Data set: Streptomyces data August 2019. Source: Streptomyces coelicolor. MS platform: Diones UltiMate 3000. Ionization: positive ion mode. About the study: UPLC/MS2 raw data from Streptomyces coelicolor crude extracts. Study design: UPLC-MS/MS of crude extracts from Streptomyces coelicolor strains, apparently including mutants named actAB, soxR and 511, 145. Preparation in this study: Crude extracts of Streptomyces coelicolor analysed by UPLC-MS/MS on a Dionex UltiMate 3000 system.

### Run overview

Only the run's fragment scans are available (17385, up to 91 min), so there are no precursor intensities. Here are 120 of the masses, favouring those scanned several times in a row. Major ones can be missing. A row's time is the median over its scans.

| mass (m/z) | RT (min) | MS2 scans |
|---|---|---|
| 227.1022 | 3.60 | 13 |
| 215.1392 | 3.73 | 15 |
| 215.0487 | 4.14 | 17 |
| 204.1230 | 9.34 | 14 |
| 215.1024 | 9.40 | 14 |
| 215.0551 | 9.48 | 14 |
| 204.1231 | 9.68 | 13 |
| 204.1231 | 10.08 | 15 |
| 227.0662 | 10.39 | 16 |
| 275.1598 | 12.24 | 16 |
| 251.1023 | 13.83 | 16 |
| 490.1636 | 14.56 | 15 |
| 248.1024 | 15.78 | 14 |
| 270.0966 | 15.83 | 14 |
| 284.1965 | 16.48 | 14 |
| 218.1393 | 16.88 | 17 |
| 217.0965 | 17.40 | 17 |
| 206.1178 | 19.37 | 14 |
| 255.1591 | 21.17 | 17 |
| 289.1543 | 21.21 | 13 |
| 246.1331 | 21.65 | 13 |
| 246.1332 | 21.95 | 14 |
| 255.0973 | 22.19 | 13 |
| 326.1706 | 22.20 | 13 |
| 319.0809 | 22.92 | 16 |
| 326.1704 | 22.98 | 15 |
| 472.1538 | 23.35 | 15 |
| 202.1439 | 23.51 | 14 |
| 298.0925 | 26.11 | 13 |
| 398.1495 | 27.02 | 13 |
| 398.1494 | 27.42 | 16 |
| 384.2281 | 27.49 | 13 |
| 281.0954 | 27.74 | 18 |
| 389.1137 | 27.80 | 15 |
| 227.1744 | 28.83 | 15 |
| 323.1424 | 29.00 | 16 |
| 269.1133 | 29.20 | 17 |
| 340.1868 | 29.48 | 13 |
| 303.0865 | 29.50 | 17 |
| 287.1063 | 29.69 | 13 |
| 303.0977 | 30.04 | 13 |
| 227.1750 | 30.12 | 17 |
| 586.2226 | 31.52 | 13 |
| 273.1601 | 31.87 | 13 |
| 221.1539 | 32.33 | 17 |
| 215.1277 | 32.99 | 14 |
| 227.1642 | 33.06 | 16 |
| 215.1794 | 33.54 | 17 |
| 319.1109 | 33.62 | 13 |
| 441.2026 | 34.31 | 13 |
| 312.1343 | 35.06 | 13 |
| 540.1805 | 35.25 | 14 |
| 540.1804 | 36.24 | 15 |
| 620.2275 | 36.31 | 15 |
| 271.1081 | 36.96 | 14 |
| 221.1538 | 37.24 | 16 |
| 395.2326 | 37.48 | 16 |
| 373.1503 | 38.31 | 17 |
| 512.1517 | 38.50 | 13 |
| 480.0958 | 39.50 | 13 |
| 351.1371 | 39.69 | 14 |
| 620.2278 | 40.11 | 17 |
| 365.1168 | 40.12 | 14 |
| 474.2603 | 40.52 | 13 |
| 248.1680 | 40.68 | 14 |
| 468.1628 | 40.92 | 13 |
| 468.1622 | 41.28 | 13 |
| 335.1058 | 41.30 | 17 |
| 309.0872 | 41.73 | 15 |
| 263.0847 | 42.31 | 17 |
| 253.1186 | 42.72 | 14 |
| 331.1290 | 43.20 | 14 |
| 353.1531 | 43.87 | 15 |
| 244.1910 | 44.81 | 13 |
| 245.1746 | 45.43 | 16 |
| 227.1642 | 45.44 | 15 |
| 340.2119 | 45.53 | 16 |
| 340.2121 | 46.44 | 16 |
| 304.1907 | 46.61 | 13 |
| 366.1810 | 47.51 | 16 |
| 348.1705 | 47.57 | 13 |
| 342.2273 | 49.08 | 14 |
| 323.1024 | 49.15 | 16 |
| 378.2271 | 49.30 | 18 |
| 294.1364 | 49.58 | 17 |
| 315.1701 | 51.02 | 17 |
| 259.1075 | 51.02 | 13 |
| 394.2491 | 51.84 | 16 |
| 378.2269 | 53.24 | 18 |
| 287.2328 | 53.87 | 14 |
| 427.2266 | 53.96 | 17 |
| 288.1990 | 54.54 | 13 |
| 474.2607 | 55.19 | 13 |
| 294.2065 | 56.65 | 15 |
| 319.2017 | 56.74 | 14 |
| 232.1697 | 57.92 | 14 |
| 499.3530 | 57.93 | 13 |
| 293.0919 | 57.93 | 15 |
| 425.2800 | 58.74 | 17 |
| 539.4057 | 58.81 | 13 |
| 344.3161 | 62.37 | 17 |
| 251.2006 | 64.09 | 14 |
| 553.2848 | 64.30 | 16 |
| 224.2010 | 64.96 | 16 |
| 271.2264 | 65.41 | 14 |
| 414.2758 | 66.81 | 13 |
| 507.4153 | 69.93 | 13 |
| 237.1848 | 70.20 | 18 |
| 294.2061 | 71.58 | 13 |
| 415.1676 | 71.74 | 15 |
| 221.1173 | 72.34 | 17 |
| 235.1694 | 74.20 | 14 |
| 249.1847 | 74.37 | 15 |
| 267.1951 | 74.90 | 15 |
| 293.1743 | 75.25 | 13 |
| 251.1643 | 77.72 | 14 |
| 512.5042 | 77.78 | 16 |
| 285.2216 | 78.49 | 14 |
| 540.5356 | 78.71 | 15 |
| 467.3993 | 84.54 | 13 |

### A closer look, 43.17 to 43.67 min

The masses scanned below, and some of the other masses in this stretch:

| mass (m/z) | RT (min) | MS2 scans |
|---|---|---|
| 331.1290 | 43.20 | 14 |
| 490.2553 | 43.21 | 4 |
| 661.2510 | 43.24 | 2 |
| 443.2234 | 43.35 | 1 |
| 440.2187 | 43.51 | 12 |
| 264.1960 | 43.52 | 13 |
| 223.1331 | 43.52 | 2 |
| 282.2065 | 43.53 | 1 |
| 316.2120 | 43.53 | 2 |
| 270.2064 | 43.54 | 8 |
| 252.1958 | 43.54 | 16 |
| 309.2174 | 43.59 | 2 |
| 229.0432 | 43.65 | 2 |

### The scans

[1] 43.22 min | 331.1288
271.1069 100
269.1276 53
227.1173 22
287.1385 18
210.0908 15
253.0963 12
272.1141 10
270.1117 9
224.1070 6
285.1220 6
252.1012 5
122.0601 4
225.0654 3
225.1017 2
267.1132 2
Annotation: C17H19N2O5+; most likely C17H18N2O5 as [M+H]+. No structure assigned. Estimated probability 0.94.
Assigned peaks: m/z 210.0908 C14H12NO+; m/z 224.1070 C15H14NO+; m/z 227.1173 C14H15N2O+; m/z 252.1012 C16H14NO2+ (loss of CH5NO3); m/z 253.0963 C15H13N2O2+ (loss of C2H6O3); m/z 269.1276 C16H17N2O2+ (loss of CH2O3); m/z 270.1117 C16H16NO3+ (loss of CH3NO2); m/z 271.1069 C15H15N2O3+ (loss of C2H4O2); m/z 285.1220 C16H17N2O3+ (loss of CH2O2); m/z 287.1385 C16H19N2O3+ (loss of CO2)

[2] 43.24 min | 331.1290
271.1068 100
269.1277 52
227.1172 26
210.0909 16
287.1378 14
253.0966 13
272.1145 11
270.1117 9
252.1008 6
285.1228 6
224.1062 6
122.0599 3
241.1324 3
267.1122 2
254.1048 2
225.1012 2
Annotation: C17H19N2O5+; most likely C17H18N2O5 as [M+H]+. No structure assigned. Estimated probability 0.94.
Assigned peaks: m/z 210.0909 C14H12NO+; m/z 224.1062 C15H14NO+; m/z 227.1172 C14H15N2O+; m/z 252.1008 C16H14NO2+ (loss of CH5NO3); m/z 253.0966 C15H13N2O2+ (loss of C2H6O3); m/z 269.1277 C16H17N2O2+ (loss of CH2O3); m/z 270.1117 C16H16NO3+ (loss of CH3NO2); m/z 271.1068 C15H15N2O3+ (loss of C2H4O2); m/z 285.1228 C16H17N2O3+ (loss of CH2O2); m/z 287.1378 C16H19N2O3+ (loss of CO2)

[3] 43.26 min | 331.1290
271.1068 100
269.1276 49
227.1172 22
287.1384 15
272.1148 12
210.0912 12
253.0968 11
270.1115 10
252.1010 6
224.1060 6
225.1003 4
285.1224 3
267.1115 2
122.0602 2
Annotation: C17H19N2O5+; most likely C17H18N2O5 as [M+H]+. No structure assigned. Estimated probability 0.94.
Assigned peaks: m/z 210.0912 C14H12NO+; m/z 224.1060 C15H14NO+; m/z 225.1003 C14H13N2O+; m/z 227.1172 C14H15N2O+; m/z 252.1010 C16H14NO2+ (loss of CH5NO3); m/z 253.0968 C15H13N2O2+ (loss of C2H6O3); m/z 269.1276 C16H17N2O2+ (loss of CH2O3); m/z 270.1115 C16H16NO3+ (loss of CH3NO2); m/z 271.1068 C15H15N2O3+ (loss of C2H4O2); m/z 287.1384 C16H19N2O3+ (loss of CO2)

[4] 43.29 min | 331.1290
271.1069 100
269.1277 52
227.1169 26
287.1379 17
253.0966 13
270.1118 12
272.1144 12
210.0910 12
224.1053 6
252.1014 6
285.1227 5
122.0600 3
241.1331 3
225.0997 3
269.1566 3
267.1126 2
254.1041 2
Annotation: C17H19N2O5+; most likely C17H18N2O5 as [M+H]+. No structure assigned. Estimated probability 0.94.
Assigned peaks: m/z 210.0910 C14H12NO+; m/z 224.1053 C15H14NO+; m/z 227.1169 C14H15N2O+; m/z 252.1014 C16H14NO2+ (loss of CH5NO3); m/z 253.0966 C15H13N2O2+ (loss of C2H6O3); m/z 269.1277 C16H17N2O2+ (loss of CH2O3); m/z 270.1118 C16H16NO3+ (loss of CH3NO2); m/z 271.1069 C15H15N2O3+ (loss of C2H4O2); m/z 285.1227 C16H17N2O3+ (loss of CH2O2); m/z 287.1379 C16H19N2O3+ (loss of CO2)

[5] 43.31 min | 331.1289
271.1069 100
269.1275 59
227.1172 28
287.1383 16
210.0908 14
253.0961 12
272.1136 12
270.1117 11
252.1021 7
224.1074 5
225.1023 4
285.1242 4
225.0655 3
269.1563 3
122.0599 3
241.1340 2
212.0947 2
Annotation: C17H19N2O5+; most likely C17H18N2O5 as [M+H]+. No structure assigned. Estimated probability 0.94.
Assigned peaks: m/z 210.0908 C14H12NO+; m/z 224.1074 C15H14NO+; m/z 225.1023 C14H13N2O+; m/z 227.1172 C14H15N2O+; m/z 252.1021 C16H14NO2+ (loss of CH5NO3); m/z 253.0961 C15H13N2O2+ (loss of C2H6O3); m/z 269.1275 C16H17N2O2+ (loss of CH2O3); m/z 270.1117 C16H16NO3+ (loss of CH3NO2); m/z 271.1069 C15H15N2O3+ (loss of C2H4O2); m/z 287.1383 C16H19N2O3+ (loss of CO2)

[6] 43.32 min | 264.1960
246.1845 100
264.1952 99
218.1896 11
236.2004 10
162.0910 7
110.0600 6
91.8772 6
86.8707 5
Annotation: C16H26NO2+; most likely C16H25NO2 as [M+H]+. No structure assigned. Estimated probability 0.91.
Assigned peaks: m/z 110.0600 C6H8NO+; m/z 162.0910 C10H12NO+; m/z 218.1896 C15H24N+ (loss of CH2O2); m/z 236.2004 C15H26NO+ (loss of CO); m/z 246.1845 C16H24NO+ (loss of H2O); m/z 264.1952 precursor

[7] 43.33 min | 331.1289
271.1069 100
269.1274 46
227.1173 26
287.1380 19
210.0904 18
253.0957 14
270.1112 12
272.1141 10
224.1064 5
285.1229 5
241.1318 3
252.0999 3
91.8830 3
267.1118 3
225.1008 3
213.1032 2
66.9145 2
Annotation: C17H19N2O5+; most likely C17H18N2O5 as [M+H]+. No structure assigned. Estimated probability 0.94.
Assigned peaks: m/z 210.0904 C14H12NO+; m/z 224.1064 C15H14NO+; m/z 227.1173 C14H15N2O+; m/z 253.0957 C15H13N2O2+ (loss of C2H6O3); m/z 269.1274 C16H17N2O2+ (loss of CH2O3); m/z 270.1112 C16H16NO3+ (loss of CH3NO2); m/z 271.1069 C15H15N2O3+ (loss of C2H4O2); m/z 285.1229 C16H17N2O3+ (loss of CH2O2); m/z 287.1380 C16H19N2O3+ (loss of CO2)

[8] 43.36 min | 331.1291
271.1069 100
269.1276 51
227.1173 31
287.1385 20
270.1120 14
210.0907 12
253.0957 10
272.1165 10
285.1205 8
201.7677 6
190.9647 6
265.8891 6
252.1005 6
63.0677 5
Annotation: C17H19N2O5+; most likely C17H18N2O5 as [M+H]+. No structure assigned. Estimated probability 0.94.
Assigned peaks: m/z 210.0907 C14H12NO+; m/z 227.1173 C14H15N2O+; m/z 252.1005 C16H14NO2+ (loss of CH5NO3); m/z 253.0957 C15H13N2O2+ (loss of C2H6O3); m/z 269.1276 C16H17N2O2+ (loss of CH2O3); m/z 270.1120 C16H16NO3+ (loss of CH3NO2); m/z 271.1069 C15H15N2O3+ (loss of C2H4O2); m/z 285.1205 C16H17N2O3+ (loss of CH2O2); m/z 287.1385 C16H19N2O3+ (loss of CO2)

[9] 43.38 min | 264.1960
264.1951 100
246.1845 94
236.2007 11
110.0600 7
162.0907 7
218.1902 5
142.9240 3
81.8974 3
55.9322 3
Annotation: C16H26NO2+; most likely C16H25NO2 as [M+H]+. No structure assigned. Estimated probability 0.91.
Assigned peaks: m/z 110.0600 C6H8NO+; m/z 162.0907 C10H12NO+; m/z 218.1902 C15H24N+ (loss of CH2O2); m/z 236.2007 C15H26NO+ (loss of CO); m/z 246.1845 C16H24NO+ (loss of H2O); m/z 264.1951 precursor

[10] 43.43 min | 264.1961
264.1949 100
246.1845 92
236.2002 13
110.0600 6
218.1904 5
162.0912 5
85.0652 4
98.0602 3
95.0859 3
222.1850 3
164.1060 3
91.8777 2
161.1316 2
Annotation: C16H26NO2+; most likely C16H25NO2 as [M+H]+. No structure assigned. Estimated probability 0.90.
Assigned peaks: m/z 85.0652 C5H9O+; m/z 110.0600 C6H8NO+; m/z 162.0912 C10H12NO+; m/z 218.1904 C15H24N+ (loss of CH2O2); m/z 236.2002 C15H26NO+ (loss of CO); m/z 246.1845 C16H24NO+ (loss of H2O); m/z 264.1949 precursor

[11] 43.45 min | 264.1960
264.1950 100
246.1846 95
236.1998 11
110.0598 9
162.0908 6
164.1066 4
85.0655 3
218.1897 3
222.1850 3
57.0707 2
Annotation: C16H26NO2+; most likely C16H25NO2 as [M+H]+. No structure assigned. Estimated probability 0.91.
Assigned peaks: m/z 110.0598 C6H8NO+; m/z 162.0908 C10H12NO+; m/z 164.1066 C10H14NO+; m/z 236.1998 C15H26NO+ (loss of CO); m/z 246.1846 C16H24NO+ (loss of H2O); m/z 264.1950 precursor

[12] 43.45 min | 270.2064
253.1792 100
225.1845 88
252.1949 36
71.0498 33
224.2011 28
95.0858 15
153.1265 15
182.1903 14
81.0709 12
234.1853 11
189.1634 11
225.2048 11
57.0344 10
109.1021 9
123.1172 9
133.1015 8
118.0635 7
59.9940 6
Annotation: C15H28NO3+; most likely C15H27NO3 as [M+H]+. No structure assigned. Estimated probability 0.91.
Assigned peaks: m/z 57.0344 C3H5O+; m/z 71.0498 C4H7O+; m/z 81.0709 C6H9+; m/z 95.0858 C7H11+; m/z 109.1021 C8H13+; m/z 118.0635 C8H8N+; m/z 123.1172 C9H15+; m/z 133.1015 C10H13+; m/z 153.1265 C10H17O+; m/z 182.1903 C12H24N+ (loss of C3H4O3); m/z 189.1634 C14H21+; m/z 224.2011 C14H26NO+ (loss of CH2O2); m/z 225.1845 C14H25O2+ (loss of CH3NO); m/z 234.1853 C15H24NO+ (loss of 2 H2O); m/z 252.1949 C15H26NO2+ (loss of H2O); m/z 253.1792 C15H25O3+ (loss of NH3)

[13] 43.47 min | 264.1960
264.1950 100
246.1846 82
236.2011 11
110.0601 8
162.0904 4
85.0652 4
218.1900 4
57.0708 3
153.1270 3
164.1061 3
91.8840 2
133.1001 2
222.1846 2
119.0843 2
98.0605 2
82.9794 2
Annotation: Ion formula C16H26NO2+; adduct and structure open. Estimated probability 0.99.
Assigned peaks: m/z 57.0708 C4H9+; m/z 85.0652 C5H9O+; m/z 110.0601 C6H8NO+; m/z 153.1270 C10H17O+; m/z 162.0904 C10H12NO+; m/z 218.1900 C15H24N+ (loss of CH2O2); m/z 236.2011 C15H26NO+ (loss of CO); m/z 246.1846 C16H24NO+ (loss of H2O); m/z 264.1950 precursor

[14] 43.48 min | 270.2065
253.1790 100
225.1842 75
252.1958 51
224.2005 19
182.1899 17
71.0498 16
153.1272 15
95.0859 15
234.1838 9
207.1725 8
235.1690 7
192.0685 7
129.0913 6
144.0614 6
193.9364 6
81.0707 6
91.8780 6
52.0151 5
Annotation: C15H28NO3+; most likely C15H27NO3 as [M+H]+. No structure assigned. Estimated probability 0.91.
Assigned peaks: m/z 71.0498 C4H7O+; m/z 81.0707 C6H9+; m/z 95.0859 C7H11+; m/z 129.0913 C7H13O2+; m/z 153.1272 C10H17O+; m/z 182.1899 C12H24N+ (loss of C3H4O3); m/z 207.1725 C14H23O+ (loss of CH5NO2); m/z 224.2005 C14H26NO+ (loss of CH2O2); m/z 225.1842 C14H25O2+ (loss of CH3NO); m/z 234.1838 C15H24NO+ (loss of 2 H2O); m/z 235.1690 C15H23O2+ (loss of H2O + NH3); m/z 252.1958 C15H26NO2+ (loss of H2O); m/z 253.1790 C15H25O3+ (loss of NH3)

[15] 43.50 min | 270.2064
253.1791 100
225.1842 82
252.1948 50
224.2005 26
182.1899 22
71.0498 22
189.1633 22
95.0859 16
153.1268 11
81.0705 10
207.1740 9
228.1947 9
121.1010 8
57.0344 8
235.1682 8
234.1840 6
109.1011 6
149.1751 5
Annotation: Ion formula C15H28NO3+; adduct and structure open. Estimated probability 1.00.
Assigned peaks: m/z 57.0344 C3H5O+; m/z 71.0498 C4H7O+; m/z 81.0705 C6H9+; m/z 95.0859 C7H11+; m/z 109.1011 C8H13+; m/z 121.1010 C9H13+; m/z 153.1268 C10H17O+; m/z 182.1899 C12H24N+ (loss of C3H4O3); m/z 189.1633 C14H21+; m/z 207.1740 C14H23O+ (loss of CH5NO2); m/z 224.2005 C14H26NO+ (loss of CH2O2); m/z 225.1842 C14H25O2+ (loss of CH3NO); m/z 228.1947 C13H26NO2+ (loss of C2H2O); m/z 234.1840 C15H24NO+ (loss of 2 H2O); m/z 235.1682 C15H23O2+ (loss of H2O + NH3); m/z 252.1948 C15H26NO2+ (loss of H2O); m/z 253.1791 C15H25O3+ (loss of NH3)

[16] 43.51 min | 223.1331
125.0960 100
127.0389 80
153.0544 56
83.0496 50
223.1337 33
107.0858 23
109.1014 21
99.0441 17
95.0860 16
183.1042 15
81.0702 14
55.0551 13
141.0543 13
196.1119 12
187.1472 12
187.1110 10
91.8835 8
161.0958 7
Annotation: Ion formula C13H19O3+; adduct and structure open. Estimated probability 0.99.
Assigned peaks: m/z 55.0551 C4H7+; m/z 81.0702 C6H9+; m/z 83.0496 C5H7O+; m/z 95.0860 C7H11+; m/z 99.0441 C5H7O2+; m/z 107.0858 C8H11+; m/z 109.1014 C8H13+; m/z 125.0960 C8H13O+ (loss of C5H6O2); m/z 127.0389 C6H7O3+ (loss of C7H12); m/z 141.0543 C7H9O3+ (loss of C6H10); m/z 153.0544 C8H9O3+ (loss of C5H10); m/z 161.0958 C11H13O+ (loss of C2H6O2); m/z 187.1110 C13H15O+ (loss of 2 H2O); m/z 223.1337 precursor

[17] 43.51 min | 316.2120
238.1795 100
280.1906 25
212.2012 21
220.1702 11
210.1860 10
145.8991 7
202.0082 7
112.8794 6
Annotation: Tentative composition C16H30NO5+. Estimated probability 0.55.
Assigned peaks: m/z 210.1860 C13H24NO+; m/z 212.2012 C13H26NO+; m/z 220.1702 C14H22NO+; m/z 238.1795 C14H24NO2+ (loss of C2H6O3); m/z 280.1906 C16H26NO3+ (loss of 2 H2O)

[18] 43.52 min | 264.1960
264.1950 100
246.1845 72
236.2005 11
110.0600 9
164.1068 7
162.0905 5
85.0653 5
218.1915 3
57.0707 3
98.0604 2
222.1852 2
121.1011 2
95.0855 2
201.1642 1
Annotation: Ion formula C16H26NO2+; adduct and structure open. Estimated probability 0.99.
Assigned peaks: m/z 85.0653 C5H9O+; m/z 110.0600 C6H8NO+; m/z 162.0905 C10H12NO+; m/z 164.1068 C10H14NO+; m/z 236.2005 C15H26NO+ (loss of CO); m/z 246.1845 C16H24NO+ (loss of H2O); m/z 264.1950 precursor

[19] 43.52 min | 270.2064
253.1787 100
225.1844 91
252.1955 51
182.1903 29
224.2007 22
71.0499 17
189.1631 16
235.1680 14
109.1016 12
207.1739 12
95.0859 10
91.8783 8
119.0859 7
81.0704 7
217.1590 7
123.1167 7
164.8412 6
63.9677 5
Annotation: C15H28NO3+; most likely C15H27NO3 as [M+H]+. No structure assigned. Estimated probability 0.92.
Assigned peaks: m/z 71.0499 C4H7O+; m/z 81.0704 C6H9+; m/z 95.0859 C7H11+; m/z 109.1016 C8H13+; m/z 119.0859 C9H11+; m/z 123.1167 C9H15+; m/z 182.1903 C12H24N+ (loss of C3H4O3); m/z 189.1631 C14H21+; m/z 207.1739 C14H23O+ (loss of CH5NO2); m/z 217.1590 C15H21O+ (loss of 2 H2O + NH3); m/z 224.2007 C14H26NO+ (loss of CH2O2); m/z 225.1844 C14H25O2+ (loss of CH3NO); m/z 235.1680 C15H23O2+ (loss of H2O + NH3); m/z 252.1955 C15H26NO2+ (loss of H2O); m/z 253.1787 C15H25O3+ (loss of NH3)

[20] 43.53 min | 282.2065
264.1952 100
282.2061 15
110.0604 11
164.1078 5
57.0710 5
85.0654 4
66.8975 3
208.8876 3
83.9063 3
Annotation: C16H28NO3+; most likely C16H27NO3 as [M+H]+. No structure assigned. Estimated probability 0.92.
Assigned peaks: m/z 57.0710 C4H9+; m/z 110.0604 C6H8NO+; m/z 164.1078 C10H14NO+; m/z 264.1952 C16H26NO2+ (loss of H2O); m/z 282.2061 precursor

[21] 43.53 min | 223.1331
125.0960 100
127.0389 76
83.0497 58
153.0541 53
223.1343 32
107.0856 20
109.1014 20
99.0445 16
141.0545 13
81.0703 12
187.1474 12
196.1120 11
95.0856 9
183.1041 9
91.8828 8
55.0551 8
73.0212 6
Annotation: Ion formula C13H19O3+; adduct and structure open. Estimated probability 0.99.
Assigned peaks: m/z 55.0551 C4H7+; m/z 81.0703 C6H9+; m/z 83.0497 C5H7O+; m/z 95.0856 C7H11+; m/z 99.0445 C5H7O2+; m/z 107.0856 C8H11+; m/z 109.1014 C8H13+; m/z 125.0960 C8H13O+ (loss of C5H6O2); m/z 127.0389 C6H7O3+ (loss of C7H12); m/z 141.0545 C7H9O3+ (loss of C6H10); m/z 153.0541 C8H9O3+ (loss of C5H10); m/z 223.1343 precursor

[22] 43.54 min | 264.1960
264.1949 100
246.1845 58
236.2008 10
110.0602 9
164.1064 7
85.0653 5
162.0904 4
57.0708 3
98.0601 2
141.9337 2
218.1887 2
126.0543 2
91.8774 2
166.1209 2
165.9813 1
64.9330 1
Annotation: Ion formula C16H26NO2+; adduct and structure open. Estimated probability 0.99.
Assigned peaks: m/z 57.0708 C4H9+; m/z 85.0653 C5H9O+; m/z 110.0602 C6H8NO+; m/z 162.0904 C10H12NO+; m/z 164.1064 C10H14NO+; m/z 236.2008 C15H26NO+ (loss of CO); m/z 246.1845 C16H24NO+ (loss of H2O); m/z 264.1949 precursor

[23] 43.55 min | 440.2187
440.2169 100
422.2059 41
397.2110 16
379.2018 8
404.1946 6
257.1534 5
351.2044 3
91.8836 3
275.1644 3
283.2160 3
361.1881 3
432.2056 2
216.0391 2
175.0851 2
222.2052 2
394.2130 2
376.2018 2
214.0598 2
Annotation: Tentative composition C24H30N3O5+. Estimated probability 0.54.
Assigned peaks: m/z 175.0851 C10H11N2O+; m/z 214.0598 C11H8N3O2+; m/z 216.0391 C10H6N3O3+; m/z 257.1534 C17H21O2+; m/z 275.1644 C17H23O3+; m/z 283.2160 C19H27N2+; m/z 351.2044 C22H27N2O2+ (loss of C2H3NO3); m/z 376.2018 C23H26N3O2+ (loss of CH2O2 + H2O); m/z 379.2018 C23H27N2O3+ (loss of CH3NO2); m/z 394.2130 C23H28N3O3+ (loss of CH2O2); m/z 397.2110 C23H29N2O4+ (loss of HNCO); m/z 404.1946 C24H26N3O3+ (loss of 2 H2O); m/z 422.2059 C24H28N3O4+ (loss of H2O); m/z 440.2169 precursor

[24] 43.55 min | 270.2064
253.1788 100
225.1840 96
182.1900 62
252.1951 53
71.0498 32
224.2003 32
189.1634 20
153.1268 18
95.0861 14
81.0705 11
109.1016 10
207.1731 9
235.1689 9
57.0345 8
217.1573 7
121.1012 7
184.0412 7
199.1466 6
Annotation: Ion formula C15H28NO3+; adduct and structure open. Estimated probability 1.00.
Assigned peaks: m/z 57.0345 C3H5O+; m/z 71.0498 C4H7O+; m/z 81.0705 C6H9+; m/z 95.0861 C7H11+; m/z 109.1016 C8H13+; m/z 121.1012 C9H13+; m/z 153.1268 C10H17O+; m/z 182.1900 C12H24N+ (loss of C3H4O3); m/z 189.1634 C14H21+; m/z 199.1466 C15H19+; m/z 207.1731 C14H23O+ (loss of CH5NO2); m/z 217.1573 C15H21O+ (loss of 2 H2O + NH3); m/z 224.2003 C14H26NO+ (loss of CH2O2); m/z 225.1840 C14H25O2+ (loss of CH3NO); m/z 235.1689 C15H23O2+ (loss of H2O + NH3); m/z 252.1951 C15H26NO2+ (loss of H2O); m/z 253.1788 C15H25O3+ (loss of NH3)

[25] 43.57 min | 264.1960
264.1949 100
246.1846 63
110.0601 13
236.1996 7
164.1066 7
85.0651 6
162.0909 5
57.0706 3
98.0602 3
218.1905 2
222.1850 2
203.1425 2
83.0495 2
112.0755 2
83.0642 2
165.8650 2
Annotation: Ion formula C16H26NO2+; adduct and structure open. Estimated probability 0.99.
Assigned peaks: m/z 57.0706 C4H9+; m/z 85.0651 C5H9O+; m/z 98.0602 C5H8NO+; m/z 110.0601 C6H8NO+; m/z 162.0909 C10H12NO+; m/z 164.1066 C10H14NO+; m/z 236.1996 C15H26NO+ (loss of CO); m/z 246.1846 C16H24NO+ (loss of H2O); m/z 264.1949 precursor

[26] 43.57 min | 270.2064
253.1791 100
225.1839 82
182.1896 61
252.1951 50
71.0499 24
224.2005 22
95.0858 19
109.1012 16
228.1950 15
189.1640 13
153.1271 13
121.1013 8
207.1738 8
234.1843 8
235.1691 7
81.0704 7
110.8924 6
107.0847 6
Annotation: Ion formula C15H28NO3+; adduct and structure open. Estimated probability 1.00.
Assigned peaks: m/z 71.0499 C4H7O+; m/z 81.0704 C6H9+; m/z 95.0858 C7H11+; m/z 107.0847 C8H11+; m/z 109.1012 C8H13+; m/z 121.1013 C9H13+; m/z 153.1271 C10H17O+; m/z 182.1896 C12H24N+ (loss of C3H4O3); m/z 189.1640 C14H21+; m/z 207.1738 C14H23O+ (loss of CH5NO2); m/z 224.2005 C14H26NO+ (loss of CH2O2); m/z 225.1839 C14H25O2+ (loss of CH3NO); m/z 228.1950 C13H26NO2+ (loss of C2H2O); m/z 234.1843 C15H24NO+ (loss of 2 H2O); m/z 235.1691 C15H23O2+ (loss of H2O + NH3); m/z 252.1951 C15H26NO2+ (loss of H2O); m/z 253.1791 C15H25O3+ (loss of NH3)

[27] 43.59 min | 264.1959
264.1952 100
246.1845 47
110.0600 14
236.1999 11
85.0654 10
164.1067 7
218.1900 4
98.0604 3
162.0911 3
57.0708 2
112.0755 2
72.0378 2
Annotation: Ion formula C16H26NO2+; adduct and structure open. Estimated probability 0.99.
Assigned peaks: m/z 57.0708 C4H9+; m/z 85.0654 C5H9O+; m/z 98.0604 C5H8NO+; m/z 110.0600 C6H8NO+; m/z 162.0911 C10H12NO+; m/z 164.1067 C10H14NO+; m/z 218.1900 C15H24N+ (loss of CH2O2); m/z 236.1999 C15H26NO+ (loss of CO); m/z 246.1845 C16H24NO+ (loss of H2O); m/z 264.1952 precursor

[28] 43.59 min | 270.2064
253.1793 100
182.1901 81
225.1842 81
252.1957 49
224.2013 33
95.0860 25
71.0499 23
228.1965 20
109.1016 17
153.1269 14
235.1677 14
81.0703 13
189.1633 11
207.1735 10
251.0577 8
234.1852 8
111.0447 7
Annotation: Ion formula C15H28NO3+; adduct and structure open. Estimated probability 1.00.
Assigned peaks: m/z 71.0499 C4H7O+; m/z 81.0703 C6H9+; m/z 95.0860 C7H11+; m/z 109.1016 C8H13+; m/z 111.0447 C6H7O2+; m/z 153.1269 C10H17O+; m/z 182.1901 C12H24N+ (loss of C3H4O3); m/z 189.1633 C14H21+; m/z 207.1735 C14H23O+ (loss of CH5NO2); m/z 224.2013 C14H26NO+ (loss of CH2O2); m/z 225.1842 C14H25O2+ (loss of CH3NO); m/z 228.1965 C13H26NO2+ (loss of C2H2O); m/z 234.1852 C15H24NO+ (loss of 2 H2O); m/z 235.1677 C15H23O2+ (loss of H2O + NH3); m/z 252.1957 C15H26NO2+ (loss of H2O); m/z 253.1793 C15H25O3+ (loss of NH3)

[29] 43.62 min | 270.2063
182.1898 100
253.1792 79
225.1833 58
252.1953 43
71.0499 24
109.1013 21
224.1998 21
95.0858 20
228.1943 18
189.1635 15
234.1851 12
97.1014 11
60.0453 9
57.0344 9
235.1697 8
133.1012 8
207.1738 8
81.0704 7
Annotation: Ion formula C15H28NO3+; adduct and structure open. Estimated probability 1.00.
Assigned peaks: m/z 57.0344 C3H5O+; m/z 60.0453 C2H6NO+; m/z 71.0499 C4H7O+; m/z 81.0704 C6H9+; m/z 95.0858 C7H11+; m/z 97.1014 C7H13+; m/z 109.1013 C8H13+; m/z 133.1012 C10H13+; m/z 182.1898 C12H24N+ (loss of C3H4O3); m/z 189.1635 C14H21+; m/z 207.1738 C14H23O+ (loss of CH5NO2); m/z 224.1998 C14H26NO+ (loss of CH2O2); m/z 225.1833 C14H25O2+ (loss of CH3NO); m/z 228.1943 C13H26NO2+ (loss of C2H2O); m/z 234.1851 C15H24NO+ (loss of 2 H2O); m/z 235.1697 C15H23O2+ (loss of H2O + NH3); m/z 252.1953 C15H26NO2+ (loss of H2O); m/z 253.1792 C15H25O3+ (loss of NH3)

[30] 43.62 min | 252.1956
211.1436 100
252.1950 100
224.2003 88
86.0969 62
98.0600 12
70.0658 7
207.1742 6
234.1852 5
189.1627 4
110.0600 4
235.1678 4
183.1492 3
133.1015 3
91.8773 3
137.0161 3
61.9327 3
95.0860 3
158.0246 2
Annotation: Tentative composition C15H26NO2+. Estimated probability 0.82.
Assigned peaks: m/z 70.0658 C4H8N+; m/z 86.0969 C5H12N+; m/z 98.0600 C5H8NO+; m/z 189.1627 C14H21+ (loss of CH5NO2); m/z 207.1742 C14H23O+ (loss of CH3NO); m/z 224.2003 C14H26NO+ (loss of CO); m/z 234.1852 C15H24NO+ (loss of H2O); m/z 252.1950 precursor

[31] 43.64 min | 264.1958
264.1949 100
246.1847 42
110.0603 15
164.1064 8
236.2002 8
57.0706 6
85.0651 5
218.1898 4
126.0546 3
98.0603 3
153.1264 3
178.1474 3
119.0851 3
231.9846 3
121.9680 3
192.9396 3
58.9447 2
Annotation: Ion formula C16H26NO2+; adduct and structure open. Estimated probability 0.99.
Assigned peaks: m/z 57.0706 C4H9+; m/z 85.0651 C5H9O+; m/z 98.0603 C5H8NO+; m/z 110.0603 C6H8NO+; m/z 119.0851 C9H11+; m/z 126.0546 C6H8NO2+; m/z 153.1264 C10H17O+; m/z 164.1064 C10H14NO+; m/z 218.1898 C15H24N+ (loss of CH2O2); m/z 236.2002 C15H26NO+ (loss of CO); m/z 246.1847 C16H24NO+ (loss of H2O); m/z 264.1949 precursor

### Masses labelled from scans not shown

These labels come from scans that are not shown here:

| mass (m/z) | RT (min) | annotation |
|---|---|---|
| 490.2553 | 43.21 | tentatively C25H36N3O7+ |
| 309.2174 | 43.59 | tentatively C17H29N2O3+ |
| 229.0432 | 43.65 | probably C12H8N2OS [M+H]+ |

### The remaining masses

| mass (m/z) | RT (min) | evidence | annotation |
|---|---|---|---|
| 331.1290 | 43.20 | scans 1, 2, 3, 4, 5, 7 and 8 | probably C17H18N2O5 [M+H]+ |
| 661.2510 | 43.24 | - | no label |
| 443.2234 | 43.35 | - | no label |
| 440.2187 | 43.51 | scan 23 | tentatively C24H30N3O5+ |
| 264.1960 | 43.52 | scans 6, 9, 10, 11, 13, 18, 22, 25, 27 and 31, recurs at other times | probably C16H25NO2 [M+H]+ (perhaps background, or a peak's tail) |
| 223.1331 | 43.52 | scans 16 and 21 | C13H19O3+ |
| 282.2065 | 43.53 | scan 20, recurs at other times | probably C16H27NO3 [M+H]+ (perhaps background, or a peak's tail) |
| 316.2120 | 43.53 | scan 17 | tentatively C16H30NO5+ |
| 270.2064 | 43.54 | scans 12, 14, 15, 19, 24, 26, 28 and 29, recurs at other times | probably C15H27NO3 [M+H]+ (perhaps background, or a peak's tail) |
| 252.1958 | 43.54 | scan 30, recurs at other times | tentatively C15H26NO2+ (perhaps background, or a peak's tail) |